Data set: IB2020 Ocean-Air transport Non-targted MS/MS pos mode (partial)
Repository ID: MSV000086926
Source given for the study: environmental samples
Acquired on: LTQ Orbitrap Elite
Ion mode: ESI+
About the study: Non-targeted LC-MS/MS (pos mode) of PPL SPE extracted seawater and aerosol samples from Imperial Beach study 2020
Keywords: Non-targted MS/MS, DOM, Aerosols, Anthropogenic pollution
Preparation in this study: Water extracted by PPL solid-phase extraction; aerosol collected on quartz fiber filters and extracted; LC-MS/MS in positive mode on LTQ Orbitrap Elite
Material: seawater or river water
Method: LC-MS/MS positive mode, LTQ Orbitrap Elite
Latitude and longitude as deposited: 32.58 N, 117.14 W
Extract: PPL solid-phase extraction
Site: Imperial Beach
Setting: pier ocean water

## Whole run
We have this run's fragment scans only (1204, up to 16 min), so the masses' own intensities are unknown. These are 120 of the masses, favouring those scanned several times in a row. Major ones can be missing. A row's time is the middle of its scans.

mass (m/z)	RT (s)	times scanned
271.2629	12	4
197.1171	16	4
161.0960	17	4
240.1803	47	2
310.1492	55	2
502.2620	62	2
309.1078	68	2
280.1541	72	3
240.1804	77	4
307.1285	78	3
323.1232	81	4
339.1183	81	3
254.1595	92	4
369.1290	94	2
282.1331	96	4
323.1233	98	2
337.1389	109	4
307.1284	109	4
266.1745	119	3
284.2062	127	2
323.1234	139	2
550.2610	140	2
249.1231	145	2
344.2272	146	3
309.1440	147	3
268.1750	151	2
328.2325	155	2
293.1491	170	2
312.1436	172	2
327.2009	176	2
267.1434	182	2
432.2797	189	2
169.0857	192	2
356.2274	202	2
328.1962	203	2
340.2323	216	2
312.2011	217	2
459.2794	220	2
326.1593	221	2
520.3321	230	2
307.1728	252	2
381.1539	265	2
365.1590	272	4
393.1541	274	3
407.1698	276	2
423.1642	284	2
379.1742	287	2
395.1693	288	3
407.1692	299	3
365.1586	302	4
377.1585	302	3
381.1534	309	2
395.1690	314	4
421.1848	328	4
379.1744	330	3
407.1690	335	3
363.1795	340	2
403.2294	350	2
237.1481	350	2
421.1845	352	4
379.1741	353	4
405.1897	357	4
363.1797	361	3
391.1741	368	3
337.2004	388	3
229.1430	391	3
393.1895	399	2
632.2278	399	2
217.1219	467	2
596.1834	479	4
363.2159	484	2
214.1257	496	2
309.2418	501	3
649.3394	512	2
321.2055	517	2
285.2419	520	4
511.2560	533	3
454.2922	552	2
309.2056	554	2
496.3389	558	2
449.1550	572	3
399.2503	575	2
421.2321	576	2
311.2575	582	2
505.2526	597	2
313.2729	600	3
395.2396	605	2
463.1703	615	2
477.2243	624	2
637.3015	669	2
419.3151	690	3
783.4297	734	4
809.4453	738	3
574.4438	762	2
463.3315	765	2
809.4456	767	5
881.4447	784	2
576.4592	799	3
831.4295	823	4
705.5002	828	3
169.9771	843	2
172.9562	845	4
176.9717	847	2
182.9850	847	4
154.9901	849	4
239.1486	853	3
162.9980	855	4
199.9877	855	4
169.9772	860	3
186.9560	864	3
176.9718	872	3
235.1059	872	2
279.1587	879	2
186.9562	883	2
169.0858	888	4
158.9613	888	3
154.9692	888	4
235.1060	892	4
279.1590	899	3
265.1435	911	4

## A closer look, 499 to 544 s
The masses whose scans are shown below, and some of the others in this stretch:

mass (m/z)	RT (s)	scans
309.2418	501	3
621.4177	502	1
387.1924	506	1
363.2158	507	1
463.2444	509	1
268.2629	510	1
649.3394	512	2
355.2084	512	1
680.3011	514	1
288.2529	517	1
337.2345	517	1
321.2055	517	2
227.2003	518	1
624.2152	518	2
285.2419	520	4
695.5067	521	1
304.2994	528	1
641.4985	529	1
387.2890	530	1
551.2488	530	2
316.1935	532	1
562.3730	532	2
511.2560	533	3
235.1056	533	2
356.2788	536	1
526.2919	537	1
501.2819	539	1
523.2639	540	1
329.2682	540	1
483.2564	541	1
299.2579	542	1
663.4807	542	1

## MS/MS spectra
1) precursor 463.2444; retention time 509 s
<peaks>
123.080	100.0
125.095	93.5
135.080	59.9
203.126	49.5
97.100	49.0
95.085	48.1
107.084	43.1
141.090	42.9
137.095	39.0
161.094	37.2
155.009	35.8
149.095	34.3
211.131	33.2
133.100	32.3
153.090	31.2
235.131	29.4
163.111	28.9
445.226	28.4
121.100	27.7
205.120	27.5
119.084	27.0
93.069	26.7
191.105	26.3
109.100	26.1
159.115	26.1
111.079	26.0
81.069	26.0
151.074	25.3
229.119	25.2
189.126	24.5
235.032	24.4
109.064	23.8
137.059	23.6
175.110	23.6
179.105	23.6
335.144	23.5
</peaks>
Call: Fragments with one fitting formula: 163.111 C11H15O+, 149.095 C10H13O+, 135.080 C9H11O+, 133.100 C10H13+, 125.095 C8H13O+, 123.080 C8H11O+, 109.064 C7H9O+, 107.084 C8H11+, 97.100 C7H13+, 95.085 C7H11+, 93.069 C7H9+, 81.069 C6H9+. No formula scored well. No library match.

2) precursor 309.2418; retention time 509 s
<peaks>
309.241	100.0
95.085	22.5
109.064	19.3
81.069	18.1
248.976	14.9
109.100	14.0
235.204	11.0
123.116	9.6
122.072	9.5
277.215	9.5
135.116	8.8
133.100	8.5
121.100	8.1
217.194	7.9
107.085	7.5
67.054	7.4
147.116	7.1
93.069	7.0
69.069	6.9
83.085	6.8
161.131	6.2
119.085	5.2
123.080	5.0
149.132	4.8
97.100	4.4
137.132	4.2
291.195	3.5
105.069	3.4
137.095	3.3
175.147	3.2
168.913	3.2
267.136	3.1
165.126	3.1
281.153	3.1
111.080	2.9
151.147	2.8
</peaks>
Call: A weak lead: MG 16:2, C19H34O4, [M+H-H2O]+.
Peak formulas, by exact mass: 67.054 = C5H7+; 69.069 = C5H9+; 81.069 = C6H9+; 83.085 = C6H11+; 93.069 = C7H9+; 95.085 = C7H11+; 97.100 = C7H13+; 105.069 = C8H9+; 107.085 = C8H11+; 109.064 = C7H9O+; 109.100 = C8H13+; 111.080 = C7H11O+; 119.085 = C9H11+; 121.100 = C9H13+; 122.072 = C8H10O+•; 123.080 = C8H11O+; 123.116 = C9H15+; 133.100 = C10H13+; 135.116 = C10H15+; 137.095 = C9H13O+; 137.132 = C10H17+; 147.116 = C11H15+; 149.132 = C11H17+; 151.147 = C11H19+; 161.131 = C12H17+; 165.126 = C11H17O+; 175.147 = C13H19+; 217.194 = C16H25+ (C3H8O3 lost); 235.204 = C16H27O+ (C3H6O2 lost); 277.215 = C18H29O2+ (CH4O lost); 309.241 = precursor

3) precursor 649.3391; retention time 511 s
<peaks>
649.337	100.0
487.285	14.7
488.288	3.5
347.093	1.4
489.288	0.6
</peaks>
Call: Likely formula C29H54O14 ([M+Na]+, ion C29H54NaO14+).
Peak formulas, by exact mass: 347.093 = C12H20NaO10+; 487.285 = C23H44NaO9+; 649.337 = precursor

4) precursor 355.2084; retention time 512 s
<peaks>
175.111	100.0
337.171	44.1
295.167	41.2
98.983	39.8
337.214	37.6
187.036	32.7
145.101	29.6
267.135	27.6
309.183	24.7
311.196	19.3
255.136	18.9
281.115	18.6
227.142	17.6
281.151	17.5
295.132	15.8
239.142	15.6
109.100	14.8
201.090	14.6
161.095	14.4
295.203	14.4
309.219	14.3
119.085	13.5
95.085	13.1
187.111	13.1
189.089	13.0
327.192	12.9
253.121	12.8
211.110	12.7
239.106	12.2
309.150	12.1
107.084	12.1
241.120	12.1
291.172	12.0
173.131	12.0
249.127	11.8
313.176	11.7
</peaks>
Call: Fragments with one fitting formula: 173.131 C13H17+, 145.101 C11H13+, 119.085 C9H11+, 109.100 C8H13+, 107.084 C8H11+, 95.085 C7H11+. No formula scored well. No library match.

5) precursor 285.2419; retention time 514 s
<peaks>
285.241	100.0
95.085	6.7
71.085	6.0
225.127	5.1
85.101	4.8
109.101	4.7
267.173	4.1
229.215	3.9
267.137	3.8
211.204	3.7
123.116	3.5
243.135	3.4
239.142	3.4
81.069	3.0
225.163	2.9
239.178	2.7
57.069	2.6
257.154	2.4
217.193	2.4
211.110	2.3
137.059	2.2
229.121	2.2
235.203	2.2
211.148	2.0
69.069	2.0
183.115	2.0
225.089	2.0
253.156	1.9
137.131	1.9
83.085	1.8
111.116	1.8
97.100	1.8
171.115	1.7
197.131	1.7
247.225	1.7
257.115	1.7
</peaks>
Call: Ion formula C17H33O3+; adduct and structure open.

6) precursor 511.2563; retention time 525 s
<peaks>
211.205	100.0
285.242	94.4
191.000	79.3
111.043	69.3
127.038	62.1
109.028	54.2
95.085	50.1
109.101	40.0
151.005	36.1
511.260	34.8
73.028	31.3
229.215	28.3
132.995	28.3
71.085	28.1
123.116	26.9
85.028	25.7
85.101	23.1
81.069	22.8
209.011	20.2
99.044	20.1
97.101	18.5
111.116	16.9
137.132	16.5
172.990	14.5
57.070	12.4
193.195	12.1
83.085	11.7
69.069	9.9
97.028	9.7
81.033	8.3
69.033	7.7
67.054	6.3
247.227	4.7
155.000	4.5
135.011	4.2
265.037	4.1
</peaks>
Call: A weak lead: SQMG 14:0, C23H44O11S, [M+H-H2O]+.
Peak formulas, by exact mass: 57.070 = C4H9+; 67.054 = C5H7+; 69.033 = C4H5O+; 69.069 = C5H9+; 71.085 = C5H11+; 73.028 = C3H5O2+; 81.033 = C5H5O+; 81.069 = C6H9+; 83.085 = C6H11+; 85.028 = C4H5O2+; 85.101 = C6H13+; 95.085 = C7H11+; 97.028 = C5H5O2+; 97.101 = C7H13+; 99.044 = C5H7O2+; 109.028 = C6H5O2+; 109.101 = C8H13+; 111.043 = C6H7O2+; 111.116 = C8H15+; 123.116 = C9H15+; 127.038 = C6H7O3+; 132.995 = C4H5O3S+; 135.011 = C4H7O3S+; 137.132 = C10H17+; 151.005 = C4H7O4S+; 155.000 = C3H7O5S+; 172.990 = C6H5O4S+; 191.000 = C6H7O5S+; 193.195 = C14H25+; 209.011 = C6H9O6S+; 211.205 = C14H27O+; 229.215 = C14H29O2+; 265.037 = C9H13O7S+; 285.242 = C17H33O3+; 511.260 = precursor

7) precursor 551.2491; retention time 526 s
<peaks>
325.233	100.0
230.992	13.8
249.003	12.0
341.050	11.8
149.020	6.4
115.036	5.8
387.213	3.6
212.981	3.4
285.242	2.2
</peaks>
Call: Likely the lipid SQMG 14:0 (C23H44O11S, [M+Na]+).
Peak formulas, by exact mass: 115.036 = C3H8NaO3+; 230.992 = C6H8NaO6S+; 249.003 = C6H10NaO7S+; 325.233 = C17H34NaO4+; 341.050 = C9H18NaO10S+

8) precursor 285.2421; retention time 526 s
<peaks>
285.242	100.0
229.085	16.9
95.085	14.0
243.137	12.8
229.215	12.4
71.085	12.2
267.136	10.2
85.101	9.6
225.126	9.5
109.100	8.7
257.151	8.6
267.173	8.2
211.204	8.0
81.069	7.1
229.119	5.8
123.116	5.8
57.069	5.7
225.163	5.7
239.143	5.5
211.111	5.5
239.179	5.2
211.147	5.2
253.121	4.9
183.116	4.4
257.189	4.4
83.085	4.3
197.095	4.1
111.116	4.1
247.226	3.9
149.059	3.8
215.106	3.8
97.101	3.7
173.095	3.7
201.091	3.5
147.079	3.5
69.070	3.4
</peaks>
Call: Ion formula C17H33O3+; adduct and structure open.

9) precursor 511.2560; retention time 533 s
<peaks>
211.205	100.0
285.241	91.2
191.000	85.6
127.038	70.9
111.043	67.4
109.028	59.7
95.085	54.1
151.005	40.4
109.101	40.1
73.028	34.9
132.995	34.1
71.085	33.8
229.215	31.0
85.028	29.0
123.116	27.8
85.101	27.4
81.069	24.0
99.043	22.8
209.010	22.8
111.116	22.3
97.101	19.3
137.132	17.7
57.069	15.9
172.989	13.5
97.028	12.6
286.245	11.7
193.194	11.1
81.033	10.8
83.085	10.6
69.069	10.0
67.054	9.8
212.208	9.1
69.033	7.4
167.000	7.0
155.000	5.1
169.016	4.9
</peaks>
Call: A weak lead: SQMG 14:0, C23H44O11S, [M+H-H2O]+.
Peak formulas, by exact mass: 57.069 = C4H9+; 67.054 = C5H7+; 69.033 = C4H5O+; 69.069 = C5H9+; 71.085 = C5H11+; 73.028 = C3H5O2+; 81.033 = C5H5O+; 81.069 = C6H9+; 83.085 = C6H11+; 85.028 = C4H5O2+; 85.101 = C6H13+; 95.085 = C7H11+; 97.028 = C5H5O2+; 97.101 = C7H13+; 99.043 = C5H7O2+; 109.028 = C6H5O2+; 109.101 = C8H13+; 111.043 = C6H7O2+; 111.116 = C8H15+; 123.116 = C9H15+; 127.038 = C6H7O3+; 132.995 = C4H5O3S+; 137.132 = C10H17+; 151.005 = C4H7O4S+; 155.000 = C3H7O5S+; 167.000 = C4H7O5S+; 169.016 = C4H9O5S+; 172.989 = C6H5O4S+; 191.000 = C6H7O5S+; 193.194 = C14H25+; 209.010 = C6H9O6S+; 211.205 = C14H27O+; 229.215 = C14H29O2+; 285.241 = C17H33O3+

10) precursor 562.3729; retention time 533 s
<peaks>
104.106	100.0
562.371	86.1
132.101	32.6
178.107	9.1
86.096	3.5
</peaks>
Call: Tentative composition C32H52NO7+.
Peak formulas, by exact mass: 104.106 = C5H14NO+; 132.101 = C6H14NO2+; 178.107 = C7H16NO4+; 562.371 = precursor

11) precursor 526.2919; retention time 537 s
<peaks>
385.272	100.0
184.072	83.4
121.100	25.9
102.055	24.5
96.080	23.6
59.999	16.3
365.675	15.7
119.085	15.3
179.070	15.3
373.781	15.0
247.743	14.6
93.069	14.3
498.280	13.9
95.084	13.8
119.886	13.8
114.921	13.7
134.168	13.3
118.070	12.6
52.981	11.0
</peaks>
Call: Tentative composition C27H45NO7P+.
Peak formulas, by exact mass: 93.069 = C7H9+; 95.084 = C7H11+; 96.080 = C6H10N+; 102.055 = C4H8NO2+; 119.085 = C9H11+; 121.100 = C9H13+; 179.070 = C10H11O3+; 184.072 = C5H15NO4P+; 385.272 = C25H37O3+

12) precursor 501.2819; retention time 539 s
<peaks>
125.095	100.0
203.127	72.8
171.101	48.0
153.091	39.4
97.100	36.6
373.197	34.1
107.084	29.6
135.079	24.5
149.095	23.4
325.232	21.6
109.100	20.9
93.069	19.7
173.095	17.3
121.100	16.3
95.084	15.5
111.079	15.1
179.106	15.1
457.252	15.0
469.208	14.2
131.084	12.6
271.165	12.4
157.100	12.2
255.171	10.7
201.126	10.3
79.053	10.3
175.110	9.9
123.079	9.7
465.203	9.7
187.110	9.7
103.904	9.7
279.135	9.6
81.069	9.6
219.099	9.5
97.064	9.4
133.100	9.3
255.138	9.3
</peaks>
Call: Tentative composition C27H42NaO7+. This scan alone may not settle the call.
Peak formulas, by exact mass: 79.053 = C6H7+; 81.069 = C6H9+; 93.069 = C7H9+; 95.084 = C7H11+; 97.064 = C6H9O+; 97.100 = C7H13+; 107.084 = C8H11+; 109.100 = C8H13+; 111.079 = C7H11O+; 121.100 = C9H13+; 123.079 = C8H11O+; 125.095 = C8H13O+; 131.084 = C10H11+; 133.100 = C10H13+; 135.079 = C9H11O+; 149.095 = C10H13O+; 153.091 = C9H13O2+; 157.100 = C12H13+; 171.101 = C9H15O3+; 173.095 = C12H13O+; 175.110 = C12H15O+; 179.106 = C11H15O2+; 187.110 = C13H15O+; 201.126 = C14H17O+; 203.127 = C10H19O4+; 255.171 = C16H24NaO+; 271.165 = C16H24NaO2+; 279.135 = C17H20NaO2+; 325.232 = C17H34NaO4+; 373.197 = C20H30NaO5+; 457.252 = C25H38NaO6+ (C2H4O lost)

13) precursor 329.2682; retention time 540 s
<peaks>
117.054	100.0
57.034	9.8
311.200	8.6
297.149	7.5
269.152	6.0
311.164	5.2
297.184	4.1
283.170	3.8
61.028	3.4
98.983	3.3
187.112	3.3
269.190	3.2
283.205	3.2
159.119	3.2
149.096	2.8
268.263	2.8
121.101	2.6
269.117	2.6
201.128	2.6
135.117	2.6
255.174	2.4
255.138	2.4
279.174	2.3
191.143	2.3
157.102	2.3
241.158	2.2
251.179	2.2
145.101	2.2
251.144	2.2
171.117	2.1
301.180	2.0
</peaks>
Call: Tentative composition C19H37O4+.
Peak formulas, by exact mass: 57.034 = C3H5O+; 117.054 = C5H9O3+

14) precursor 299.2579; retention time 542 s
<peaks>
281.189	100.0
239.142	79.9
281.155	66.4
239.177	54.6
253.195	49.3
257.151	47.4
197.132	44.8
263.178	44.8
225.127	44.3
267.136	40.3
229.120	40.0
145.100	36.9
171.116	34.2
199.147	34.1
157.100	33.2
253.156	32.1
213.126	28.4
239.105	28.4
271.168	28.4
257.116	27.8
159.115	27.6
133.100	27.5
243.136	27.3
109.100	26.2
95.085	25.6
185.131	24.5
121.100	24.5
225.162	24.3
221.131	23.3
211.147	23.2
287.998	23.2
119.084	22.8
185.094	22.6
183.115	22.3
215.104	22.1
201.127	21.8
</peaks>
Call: Tentative composition C18H35O3+.

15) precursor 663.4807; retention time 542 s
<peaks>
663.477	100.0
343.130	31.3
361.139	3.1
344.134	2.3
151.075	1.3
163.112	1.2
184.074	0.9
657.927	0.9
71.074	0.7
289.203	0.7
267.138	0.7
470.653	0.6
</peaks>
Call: Tentative composition C37H68NaO8+. Another ion of the same compound would help confirm this.

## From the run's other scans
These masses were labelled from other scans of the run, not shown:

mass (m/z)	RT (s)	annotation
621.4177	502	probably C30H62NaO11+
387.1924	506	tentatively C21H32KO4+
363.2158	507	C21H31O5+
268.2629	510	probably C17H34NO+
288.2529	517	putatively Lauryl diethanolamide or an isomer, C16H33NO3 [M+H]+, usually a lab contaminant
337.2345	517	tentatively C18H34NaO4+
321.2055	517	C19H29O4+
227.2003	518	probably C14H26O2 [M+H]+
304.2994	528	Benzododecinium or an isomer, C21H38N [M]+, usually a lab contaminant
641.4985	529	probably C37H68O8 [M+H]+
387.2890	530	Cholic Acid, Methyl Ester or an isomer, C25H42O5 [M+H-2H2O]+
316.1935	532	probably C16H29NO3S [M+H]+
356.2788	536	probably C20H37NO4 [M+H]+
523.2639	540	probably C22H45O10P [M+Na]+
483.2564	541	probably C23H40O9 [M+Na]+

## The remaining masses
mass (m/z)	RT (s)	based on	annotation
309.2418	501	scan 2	tentatively MG 16:2, C19H34O4 [M+H-H2O]+
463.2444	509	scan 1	not assigned
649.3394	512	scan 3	probably C29H54O14 [M+Na]+
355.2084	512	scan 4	not assigned
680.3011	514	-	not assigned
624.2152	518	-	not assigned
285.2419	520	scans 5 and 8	probably C17H33O3+
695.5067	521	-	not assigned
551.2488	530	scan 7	likely SQMG 14:0, C23H44O11S [M+Na]+
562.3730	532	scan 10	tentatively C32H52NO7+
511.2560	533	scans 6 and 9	tentatively SQMG 14:0, C23H44O11S [M+H-H2O]+
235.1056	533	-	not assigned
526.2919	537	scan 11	tentatively C27H45NO7P+
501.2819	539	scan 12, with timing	tentatively C27H42NaO7+, though it may just be [M+H]+ of the molecule that gives 523.2639 (C22H45O10P)
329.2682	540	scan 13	tentatively C19H37O4+
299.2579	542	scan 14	tentatively C18H35O3+
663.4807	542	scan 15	tentatively C37H68NaO8+